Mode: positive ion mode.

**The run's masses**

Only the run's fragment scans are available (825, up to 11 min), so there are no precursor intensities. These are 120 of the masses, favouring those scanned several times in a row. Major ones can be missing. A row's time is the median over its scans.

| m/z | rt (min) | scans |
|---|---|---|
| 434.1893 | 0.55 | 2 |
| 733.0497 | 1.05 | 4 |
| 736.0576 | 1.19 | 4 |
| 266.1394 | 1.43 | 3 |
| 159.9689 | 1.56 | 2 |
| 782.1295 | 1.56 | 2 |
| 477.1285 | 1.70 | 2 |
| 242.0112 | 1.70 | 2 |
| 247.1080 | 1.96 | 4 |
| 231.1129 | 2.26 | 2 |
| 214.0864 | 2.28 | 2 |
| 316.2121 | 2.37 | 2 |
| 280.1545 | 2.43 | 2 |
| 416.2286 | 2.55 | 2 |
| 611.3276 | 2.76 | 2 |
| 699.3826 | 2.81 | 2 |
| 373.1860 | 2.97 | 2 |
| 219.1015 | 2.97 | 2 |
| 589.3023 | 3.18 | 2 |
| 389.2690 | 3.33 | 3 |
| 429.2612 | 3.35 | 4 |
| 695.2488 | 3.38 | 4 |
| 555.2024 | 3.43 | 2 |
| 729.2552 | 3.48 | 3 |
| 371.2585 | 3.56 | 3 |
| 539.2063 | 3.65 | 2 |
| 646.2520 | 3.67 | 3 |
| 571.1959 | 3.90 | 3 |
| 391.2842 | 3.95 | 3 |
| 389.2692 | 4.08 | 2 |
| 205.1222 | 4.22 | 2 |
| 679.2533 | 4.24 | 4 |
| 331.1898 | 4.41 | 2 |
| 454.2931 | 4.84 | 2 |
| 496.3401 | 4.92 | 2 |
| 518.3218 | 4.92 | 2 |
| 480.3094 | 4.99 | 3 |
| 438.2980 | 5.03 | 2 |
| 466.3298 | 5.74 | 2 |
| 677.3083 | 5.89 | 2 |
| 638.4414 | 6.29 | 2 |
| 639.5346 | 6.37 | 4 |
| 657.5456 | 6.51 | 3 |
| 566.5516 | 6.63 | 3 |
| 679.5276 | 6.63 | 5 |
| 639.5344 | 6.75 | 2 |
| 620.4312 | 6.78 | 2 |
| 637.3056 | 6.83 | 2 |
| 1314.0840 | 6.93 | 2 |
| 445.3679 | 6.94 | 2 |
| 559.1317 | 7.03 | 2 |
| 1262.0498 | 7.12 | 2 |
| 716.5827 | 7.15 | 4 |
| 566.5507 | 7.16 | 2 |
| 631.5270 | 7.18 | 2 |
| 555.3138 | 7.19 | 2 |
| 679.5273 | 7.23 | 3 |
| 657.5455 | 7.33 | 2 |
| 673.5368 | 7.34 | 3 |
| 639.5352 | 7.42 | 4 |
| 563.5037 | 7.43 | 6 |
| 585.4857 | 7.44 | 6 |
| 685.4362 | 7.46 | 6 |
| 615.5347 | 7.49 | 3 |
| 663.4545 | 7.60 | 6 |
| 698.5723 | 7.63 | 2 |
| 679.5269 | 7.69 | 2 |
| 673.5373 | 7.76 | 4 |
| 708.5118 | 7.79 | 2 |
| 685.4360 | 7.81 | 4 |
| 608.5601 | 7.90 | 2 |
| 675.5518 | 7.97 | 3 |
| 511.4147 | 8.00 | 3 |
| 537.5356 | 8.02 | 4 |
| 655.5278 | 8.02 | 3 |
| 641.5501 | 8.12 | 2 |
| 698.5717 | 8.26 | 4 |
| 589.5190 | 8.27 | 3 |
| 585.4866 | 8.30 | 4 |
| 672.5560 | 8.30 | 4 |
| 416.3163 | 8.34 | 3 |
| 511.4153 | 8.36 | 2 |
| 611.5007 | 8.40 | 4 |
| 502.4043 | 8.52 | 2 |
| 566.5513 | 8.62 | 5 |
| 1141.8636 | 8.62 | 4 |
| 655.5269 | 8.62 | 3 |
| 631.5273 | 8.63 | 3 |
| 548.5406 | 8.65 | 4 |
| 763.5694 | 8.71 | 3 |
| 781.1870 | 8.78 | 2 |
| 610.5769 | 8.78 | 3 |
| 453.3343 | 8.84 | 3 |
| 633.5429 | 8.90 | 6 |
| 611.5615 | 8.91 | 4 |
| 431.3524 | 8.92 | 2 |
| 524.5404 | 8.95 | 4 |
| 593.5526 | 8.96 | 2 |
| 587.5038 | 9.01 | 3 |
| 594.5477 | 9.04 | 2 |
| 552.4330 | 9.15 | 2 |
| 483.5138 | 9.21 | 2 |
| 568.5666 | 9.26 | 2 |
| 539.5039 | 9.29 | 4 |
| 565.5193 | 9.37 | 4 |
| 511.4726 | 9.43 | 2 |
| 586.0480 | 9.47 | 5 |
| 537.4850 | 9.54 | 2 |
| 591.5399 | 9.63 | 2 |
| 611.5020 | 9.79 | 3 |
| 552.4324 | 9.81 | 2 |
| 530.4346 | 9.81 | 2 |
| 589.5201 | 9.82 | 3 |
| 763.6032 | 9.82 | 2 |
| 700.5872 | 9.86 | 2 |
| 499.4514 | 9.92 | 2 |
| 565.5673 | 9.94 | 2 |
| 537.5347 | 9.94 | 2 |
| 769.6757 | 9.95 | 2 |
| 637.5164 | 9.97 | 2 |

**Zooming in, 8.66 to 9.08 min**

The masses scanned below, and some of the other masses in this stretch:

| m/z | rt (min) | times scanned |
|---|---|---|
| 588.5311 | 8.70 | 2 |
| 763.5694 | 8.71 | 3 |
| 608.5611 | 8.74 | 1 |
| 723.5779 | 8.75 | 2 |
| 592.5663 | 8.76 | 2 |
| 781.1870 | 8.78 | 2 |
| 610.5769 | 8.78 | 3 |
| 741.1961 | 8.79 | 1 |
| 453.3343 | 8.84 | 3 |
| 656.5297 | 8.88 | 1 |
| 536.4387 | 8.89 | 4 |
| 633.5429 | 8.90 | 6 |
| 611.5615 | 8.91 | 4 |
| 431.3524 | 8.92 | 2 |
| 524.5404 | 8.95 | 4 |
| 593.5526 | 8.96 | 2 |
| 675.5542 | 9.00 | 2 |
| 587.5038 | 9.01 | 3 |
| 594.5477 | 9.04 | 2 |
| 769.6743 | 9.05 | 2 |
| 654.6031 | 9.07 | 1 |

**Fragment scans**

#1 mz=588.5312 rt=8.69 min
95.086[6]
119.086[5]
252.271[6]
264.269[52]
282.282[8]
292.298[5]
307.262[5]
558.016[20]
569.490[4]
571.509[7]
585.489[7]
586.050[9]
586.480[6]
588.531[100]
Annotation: A weak lead: Cer 36:1;O2, C36H71NO3, [M+Na]+. This ion alone may not settle the call.
Peaks:
- m/z 95.086 C7H11+
- m/z 119.086 C9H11+
- m/z 264.269 C18H34N+
- m/z 292.298 C18H39NNa+
- m/z 307.262 C20H35O2+
- m/z 588.531 precursor

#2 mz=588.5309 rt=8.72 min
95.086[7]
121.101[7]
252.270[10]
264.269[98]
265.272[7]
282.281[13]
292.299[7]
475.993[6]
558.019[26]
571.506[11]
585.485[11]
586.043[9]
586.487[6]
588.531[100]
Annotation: Likely the lipid Cer 36:1;O2 (C36H71NO3, [M+Na]+). This ion alone may not settle the call.
Peaks:
- m/z 95.086 C7H11+
- m/z 121.101 C9H13+
- m/z 264.269 C18H34N+
- m/z 571.506 C36H68NaO3+
- m/z 588.531 precursor

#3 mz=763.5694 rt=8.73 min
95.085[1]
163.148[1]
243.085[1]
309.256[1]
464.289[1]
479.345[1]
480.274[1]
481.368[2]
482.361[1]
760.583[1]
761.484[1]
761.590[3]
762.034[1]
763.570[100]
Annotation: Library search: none. Formula: undetermined. Low-mass fragments fit 163.148 C12H19+, 95.085 C7H11+.

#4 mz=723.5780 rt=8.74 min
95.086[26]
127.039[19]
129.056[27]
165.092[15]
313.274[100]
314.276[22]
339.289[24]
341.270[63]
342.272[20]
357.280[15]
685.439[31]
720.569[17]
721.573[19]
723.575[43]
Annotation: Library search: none. Formula: undetermined. Low-mass fragments fit 127.039 C6H7O3+, 95.086 C7H11+.

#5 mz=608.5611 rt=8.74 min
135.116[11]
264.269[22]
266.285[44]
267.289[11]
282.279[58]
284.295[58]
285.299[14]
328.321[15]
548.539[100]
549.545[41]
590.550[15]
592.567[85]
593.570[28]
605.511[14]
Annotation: Likely formula C38H73NO4 ([M+H]+, ion C38H74NO4+). Class: Sphingolipids.
Peaks:
- m/z 264.269 C18H34N+
- m/z 266.285 C18H36N+
- m/z 282.279 C18H36NO+
- m/z 284.295 C18H38NO+
- m/z 328.321 C20H42NO2+
- m/z 548.539 C36H70NO2+
- m/z 590.550 C38H72NO3+

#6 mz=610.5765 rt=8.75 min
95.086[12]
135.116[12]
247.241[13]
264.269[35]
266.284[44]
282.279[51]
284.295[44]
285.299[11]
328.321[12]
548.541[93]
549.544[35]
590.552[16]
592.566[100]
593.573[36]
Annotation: Likely the lipid Cer 38:1;O3 (C38H75NO4, [M+H]+).
Peaks:
- m/z 95.086 C7H11+
- m/z 135.116 C10H15+
- m/z 264.269 C18H34N+
- m/z 266.284 C18H36N+
- m/z 282.279 C18H36NO+
- m/z 284.295 C18H38NO+
- m/z 328.321 C20H42NO2+
- m/z 548.541 C36H70NO2+
- m/z 592.566 C38H74NO3+

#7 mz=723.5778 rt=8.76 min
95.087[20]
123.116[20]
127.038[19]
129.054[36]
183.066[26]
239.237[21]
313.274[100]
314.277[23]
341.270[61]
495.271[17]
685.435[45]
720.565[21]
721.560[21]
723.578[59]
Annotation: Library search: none. Formula: undetermined. Low-mass fragments fit 129.054 C6H9O3+.

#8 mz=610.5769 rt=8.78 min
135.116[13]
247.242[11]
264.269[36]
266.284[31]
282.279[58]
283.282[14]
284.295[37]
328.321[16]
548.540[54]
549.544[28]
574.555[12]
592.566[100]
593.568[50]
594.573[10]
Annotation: Likely the lipid Cer 38:1;O3 (C38H75NO4, [M+H]+).
Peaks:
- m/z 135.116 C10H15+
- m/z 247.242 C18H31+
- m/z 264.269 C18H34N+
- m/z 266.284 C18H36N+
- m/z 282.279 C18H36NO+
- m/z 284.295 C18H38NO+
- m/z 328.321 C20H42NO2+
- m/z 548.540 C36H70NO2+
- m/z 574.555 C38H72NO2+
- m/z 592.566 C38H74NO3+

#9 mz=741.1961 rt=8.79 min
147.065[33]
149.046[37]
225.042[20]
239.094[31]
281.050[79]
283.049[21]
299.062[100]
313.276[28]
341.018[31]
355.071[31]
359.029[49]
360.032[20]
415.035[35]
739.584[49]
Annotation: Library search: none. Formula: undetermined. Low-mass fragments fit 149.046 C6H5N4O+, 147.065 C6H11O4+.

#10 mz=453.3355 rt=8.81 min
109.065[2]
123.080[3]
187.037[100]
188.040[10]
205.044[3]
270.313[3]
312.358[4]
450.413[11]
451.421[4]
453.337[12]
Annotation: Tentative composition C28H46NaO3+.
Chance of each structure for C28H46O3 [M+Na]+:
- Cc1c(O)cc2c(c1C=O)OC(C)(CCCC(C)CCCC(C)CCCC(C)C)CC2: 11%
- Cc1cc(O)c(C=O)c2c1OC(C)(CCCC(C)CCCC(C)CCCC(C)C)CC2: 10%
- CC(=O)c1c(O)ccc2c1OC(C)(CCCC(C)CCCC(C)CCCC(C)C)CC2: 6%
- CC(=O)c1cc2c(cc1O)OC(C)(CCCC(C)CCCC(C)CCCC(C)C)CC2: 4%
- other: 69%
Peaks:
- m/z 187.037 C9H8NaO3+
- m/z 453.337 precursor

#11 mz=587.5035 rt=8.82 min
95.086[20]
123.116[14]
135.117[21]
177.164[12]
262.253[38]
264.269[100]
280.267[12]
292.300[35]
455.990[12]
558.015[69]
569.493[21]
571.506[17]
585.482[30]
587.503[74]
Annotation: Tentative composition C38H67O4+. Much of the strong signal is not assigned to this ion.

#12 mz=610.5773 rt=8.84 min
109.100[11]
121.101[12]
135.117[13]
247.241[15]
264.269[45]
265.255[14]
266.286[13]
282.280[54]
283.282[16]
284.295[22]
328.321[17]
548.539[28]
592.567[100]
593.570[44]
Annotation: Likely the lipid Cer 38:1;O3 (C38H75NO4, [M+H]+).
Peaks:
- m/z 109.100 C8H13+
- m/z 121.101 C9H13+
- m/z 135.117 C10H15+
- m/z 264.269 C18H34N+
- m/z 282.280 C18H36NO+
- m/z 284.295 C18H38NO+
- m/z 328.321 C20H42NO2+
- m/z 548.539 C36H70NO2+
- m/z 592.567 C38H74NO3+

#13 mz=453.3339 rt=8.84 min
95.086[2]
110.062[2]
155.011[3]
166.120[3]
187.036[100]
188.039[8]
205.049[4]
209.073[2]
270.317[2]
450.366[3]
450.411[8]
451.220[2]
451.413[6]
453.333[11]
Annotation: Tentative composition C28H46NaO3+. This ion alone may not settle the call.
Peaks:
- m/z 187.036 C9H8NaO3+
- m/z 453.333 precursor

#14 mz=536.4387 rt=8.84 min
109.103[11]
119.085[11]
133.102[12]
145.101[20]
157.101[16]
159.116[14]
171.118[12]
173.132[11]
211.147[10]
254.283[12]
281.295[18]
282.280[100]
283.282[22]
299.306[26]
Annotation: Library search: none. Formula: undetermined. Low-mass fragments fit 173.132 C13H17+, 157.101 C12H13+, 145.101 C11H13+, 119.085 C9H11+.

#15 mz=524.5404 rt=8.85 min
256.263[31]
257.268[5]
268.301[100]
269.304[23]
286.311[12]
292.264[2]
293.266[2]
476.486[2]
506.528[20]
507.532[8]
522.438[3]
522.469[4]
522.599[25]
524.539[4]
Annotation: Likely formula C34H69NO2 ([M+H]+, ion C34H70NO2+).
Peaks:
- m/z 256.263 C16H34NO+
- m/z 268.301 C18H38N+
- m/z 286.311 C18H40NO+
- m/z 524.539 precursor

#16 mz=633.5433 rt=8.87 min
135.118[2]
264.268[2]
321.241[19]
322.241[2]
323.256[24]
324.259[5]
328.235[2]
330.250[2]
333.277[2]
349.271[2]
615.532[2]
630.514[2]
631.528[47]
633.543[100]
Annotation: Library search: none. Tentative formulas, best first: C38H74NaO5+ 0.15.

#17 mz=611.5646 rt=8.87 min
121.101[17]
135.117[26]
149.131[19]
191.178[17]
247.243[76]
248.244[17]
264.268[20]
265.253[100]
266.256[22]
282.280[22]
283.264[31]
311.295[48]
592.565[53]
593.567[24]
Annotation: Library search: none. Formula: undetermined. Low-mass fragments fit 135.117 C10H15+, 121.101 C9H13+.

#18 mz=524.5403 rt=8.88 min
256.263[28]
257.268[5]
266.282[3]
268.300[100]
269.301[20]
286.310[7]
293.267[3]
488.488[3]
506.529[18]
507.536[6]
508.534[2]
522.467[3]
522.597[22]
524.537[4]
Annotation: Likely formula C34H69NO2 ([M+H]+, ion C34H70NO2+).
Peaks:
- m/z 256.263 C16H34NO+
- m/z 268.300 C18H38N+
- m/z 286.310 C18H40NO+
- m/z 506.529 C34H68NO+
- m/z 524.537 precursor

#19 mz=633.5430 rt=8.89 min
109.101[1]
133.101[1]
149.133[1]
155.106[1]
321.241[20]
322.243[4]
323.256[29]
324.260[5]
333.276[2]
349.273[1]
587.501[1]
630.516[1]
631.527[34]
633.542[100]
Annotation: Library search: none. Tentative formulas, best first: C38H74NaO5+ 0.12.

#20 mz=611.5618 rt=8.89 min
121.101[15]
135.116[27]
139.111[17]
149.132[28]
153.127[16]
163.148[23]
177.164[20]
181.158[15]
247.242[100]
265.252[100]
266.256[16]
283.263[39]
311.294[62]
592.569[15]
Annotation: Tentative composition C38H75O5+.
Peaks:
- m/z 121.101 C9H13+
- m/z 135.116 C10H15+
- m/z 139.111 C9H15O+
- m/z 149.132 C11H17+
- m/z 153.127 C10H17O+
- m/z 163.148 C12H19+
- m/z 177.164 C13H21+
- m/z 181.158 C12H21O+
- m/z 247.242 C18H31+
- m/z 265.252 C18H33O+
- m/z 283.263 C18H35O2+
- m/z 311.294 C20H39O2+

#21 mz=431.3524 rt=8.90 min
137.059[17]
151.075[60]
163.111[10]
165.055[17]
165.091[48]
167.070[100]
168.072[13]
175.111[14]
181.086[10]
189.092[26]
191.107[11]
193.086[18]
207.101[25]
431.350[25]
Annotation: Likely formula C28H46O3 ([M+H]+, ion C28H47O3+).
Chance of each structure for C28H46O3 [M+H]+:
- CC1=C(C)C2=C(CCC(C)(CCCC(C)CCCC(C)CCCC(C)C)O2)C(=O)C1=O: 11%
- CC(=CCC1=C(O)C(C)=C(C)C(=O)C1=O)CCCC(C)CCCC(C)CCCC(C)C: 6%
- Cc1c(O)cc2c(c1C)OC(C)(CCCC(C)CCCC(C)CCCC(C)C)CC2=O: 5%
- Cc1c(O)cc2c(c1C=O)OC(C)(CCCC(C)CCCC(C)CCCC(C)C)CC2: 3%
- other: 75%
Peaks:
- m/z 137.059 C8H9O2+
- m/z 151.075 C9H11O2+
- m/z 163.111 C11H15O+
- m/z 165.055 C9H9O3+
- m/z 165.091 C10H13O2+
- m/z 167.070 C9H11O3+
- m/z 175.111 C12H15O+
- m/z 181.086 C10H13O3+
- m/z 191.107 C12H15O2+
- m/z 193.086 C11H13O3+
- m/z 207.101 C12H15O3+
- m/z 431.350 precursor

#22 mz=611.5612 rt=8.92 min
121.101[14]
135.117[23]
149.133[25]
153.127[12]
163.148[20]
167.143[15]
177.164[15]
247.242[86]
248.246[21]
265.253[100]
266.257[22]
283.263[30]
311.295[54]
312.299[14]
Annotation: Tentative composition C38H75O5+.
Peaks:
- m/z 121.101 C9H13+
- m/z 135.117 C10H15+
- m/z 149.133 C11H17+
- m/z 153.127 C10H17O+
- m/z 163.148 C12H19+
- m/z 167.143 C11H19O+
- m/z 177.164 C13H21+
- m/z 247.242 C18H31+
- m/z 265.253 C18H33O+
- m/z 283.263 C18H35O2+
- m/z 311.295 C20H39O2+

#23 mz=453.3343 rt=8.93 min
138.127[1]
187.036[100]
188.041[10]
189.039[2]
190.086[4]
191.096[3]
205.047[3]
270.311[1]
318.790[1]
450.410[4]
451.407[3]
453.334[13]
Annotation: Appears at about the same time as scan 21, and the two masses fit one molecule, C28H46O3, as [M+H]+ there and [M+Na]+ here. That would make the ion C28H46NaO3+.
Peaks:
- m/z 187.036 C9H8NaO3+
- m/z 453.334 precursor

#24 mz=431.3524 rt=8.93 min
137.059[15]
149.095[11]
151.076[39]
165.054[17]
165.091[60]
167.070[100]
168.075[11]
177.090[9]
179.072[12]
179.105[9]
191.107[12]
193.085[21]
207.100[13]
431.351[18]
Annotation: Likely formula C28H46O3 ([M+H]+, ion C28H47O3+).
Chance of each structure for C28H46O3 [M+H]+:
- CC1=C(C)C2=C(CCC(C)(CCCC(C)CCCC(C)CCCC(C)C)O2)C(=O)C1=O: 11%
- CC(=CCC1=C(O)C(C)=C(C)C(=O)C1=O)CCCC(C)CCCC(C)CCCC(C)C: 6%
- Cc1c(O)cc2c(c1C)OC(C)(CCCC(C)CCCC(C)CCCC(C)C)CC2=O: 5%
- Cc1c(O)cc2c(c1C=O)OC(C)(CCCC(C)CCCC(C)CCCC(C)C)CC2: 3%
- other: 75%
Peaks:
- m/z 137.059 C8H9O2+
- m/z 149.095 C10H13O+
- m/z 151.076 C9H11O2+
- m/z 165.054 C9H9O3+
- m/z 165.091 C10H13O2+
- m/z 167.070 C9H11O3+
- m/z 177.090 C11H13O2+
- m/z 191.107 C12H15O2+
- m/z 193.085 C11H13O3+
- m/z 431.351 precursor

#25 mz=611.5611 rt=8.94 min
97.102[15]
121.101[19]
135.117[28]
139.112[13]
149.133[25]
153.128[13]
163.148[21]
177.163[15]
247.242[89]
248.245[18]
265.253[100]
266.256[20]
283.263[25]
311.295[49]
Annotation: Tentative composition C38H75O5+.
Peaks:
- m/z 97.102 C7H13+
- m/z 121.101 C9H13+
- m/z 135.117 C10H15+
- m/z 139.112 C9H15O+
- m/z 149.133 C11H17+
- m/z 153.128 C10H17O+
- m/z 163.148 C12H19+
- m/z 177.163 C13H21+
- m/z 247.242 C18H31+
- m/z 265.253 C18H33O+
- m/z 283.263 C18H35O2+
- m/z 311.295 C20H39O2+

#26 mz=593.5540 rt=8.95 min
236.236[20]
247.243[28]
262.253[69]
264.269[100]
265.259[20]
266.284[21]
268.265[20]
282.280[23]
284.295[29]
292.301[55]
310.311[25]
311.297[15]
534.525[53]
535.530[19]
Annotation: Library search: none. Formula: undetermined.

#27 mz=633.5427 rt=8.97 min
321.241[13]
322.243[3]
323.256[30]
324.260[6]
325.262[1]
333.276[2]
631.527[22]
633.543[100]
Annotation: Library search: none. Tentative formulas, best first: C38H74NaO5+ 0.12.

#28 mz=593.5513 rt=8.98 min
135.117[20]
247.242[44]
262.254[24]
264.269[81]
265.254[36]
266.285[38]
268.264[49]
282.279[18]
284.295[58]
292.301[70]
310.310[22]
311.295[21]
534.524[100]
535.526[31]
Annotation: Composition C38H73O4+; not identified further. This scan alone may not settle the call. Much of the strong signal is not assigned to this ion.

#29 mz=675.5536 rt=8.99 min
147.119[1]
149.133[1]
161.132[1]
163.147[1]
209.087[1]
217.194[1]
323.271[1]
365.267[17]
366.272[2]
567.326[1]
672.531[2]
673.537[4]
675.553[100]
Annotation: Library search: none. Tentative formulas, best first: C40H76NaO6+ 0.14. Low-mass fragments fit 161.132 C12H17+.

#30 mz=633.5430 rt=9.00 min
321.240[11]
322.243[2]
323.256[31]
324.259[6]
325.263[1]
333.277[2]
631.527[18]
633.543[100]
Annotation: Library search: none. Tentative formulas, best first: C38H74NaO5+ 0.17.

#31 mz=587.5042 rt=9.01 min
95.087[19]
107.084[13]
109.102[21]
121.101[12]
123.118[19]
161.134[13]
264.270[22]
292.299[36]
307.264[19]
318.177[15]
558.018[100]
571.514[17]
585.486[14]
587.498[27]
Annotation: Tentative composition C38H67O4+.

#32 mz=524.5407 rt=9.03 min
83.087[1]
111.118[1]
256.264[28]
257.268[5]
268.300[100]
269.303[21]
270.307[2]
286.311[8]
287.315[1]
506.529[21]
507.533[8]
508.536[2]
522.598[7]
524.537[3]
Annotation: Likely formula C34H69NO2 ([M+H]+, ion C34H70NO2+).
Peaks:
- m/z 256.264 C16H34NO+
- m/z 268.300 C18H38N+
- m/z 286.311 C18H40NO+
- m/z 506.529 C34H68NO+
- m/z 524.537 precursor

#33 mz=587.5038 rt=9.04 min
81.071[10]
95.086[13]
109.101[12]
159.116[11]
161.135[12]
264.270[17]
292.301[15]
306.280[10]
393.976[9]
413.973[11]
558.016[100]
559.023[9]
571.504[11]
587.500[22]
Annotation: Tentative composition C38H67O4+. This scan alone may not settle the call. Much of the strong signal is not assigned to this ion.

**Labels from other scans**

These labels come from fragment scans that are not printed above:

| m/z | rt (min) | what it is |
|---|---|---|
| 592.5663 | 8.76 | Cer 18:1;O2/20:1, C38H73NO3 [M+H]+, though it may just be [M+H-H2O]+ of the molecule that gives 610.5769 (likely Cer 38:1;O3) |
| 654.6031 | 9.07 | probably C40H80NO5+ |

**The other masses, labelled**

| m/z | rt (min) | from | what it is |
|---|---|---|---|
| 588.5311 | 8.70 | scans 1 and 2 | likely Cer 36:1;O2, C36H71NO3 [M+Na]+ |
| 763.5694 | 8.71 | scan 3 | unknown |
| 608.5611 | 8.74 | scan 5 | probably C38H73NO4 [M+H]+ |
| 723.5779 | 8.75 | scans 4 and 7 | unknown |
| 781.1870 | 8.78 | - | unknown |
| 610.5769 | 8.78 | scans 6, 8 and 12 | likely Cer 38:1;O3, C38H75NO4 [M+H]+ |
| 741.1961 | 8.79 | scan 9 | unknown |
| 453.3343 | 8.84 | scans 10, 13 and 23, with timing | probably [M+Na]+ of the molecule that gives 431.3524 (C28H46O3) |
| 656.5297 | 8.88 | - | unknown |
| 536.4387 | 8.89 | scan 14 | unknown |
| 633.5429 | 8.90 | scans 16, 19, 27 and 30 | unknown |
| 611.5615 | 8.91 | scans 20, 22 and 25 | tentatively C38H75O5+ |
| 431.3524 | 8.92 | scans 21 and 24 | probably C28H46O3 [M+H]+ |
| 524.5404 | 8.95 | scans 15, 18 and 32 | probably C34H69NO2 [M+H]+ |
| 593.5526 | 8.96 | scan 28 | probably C38H73O4+ (the spectrum may be mixed) |
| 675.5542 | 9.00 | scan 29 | unknown |
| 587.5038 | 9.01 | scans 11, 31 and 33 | tentatively C38H67O4+ (the spectrum may be mixed) |
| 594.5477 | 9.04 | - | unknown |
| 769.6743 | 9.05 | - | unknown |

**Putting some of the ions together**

- At 8.92 min, 2 masses probably come from one molecule, C28H46O3: 431.3524 [M+H]+ and 453.3343 [M+Na]+.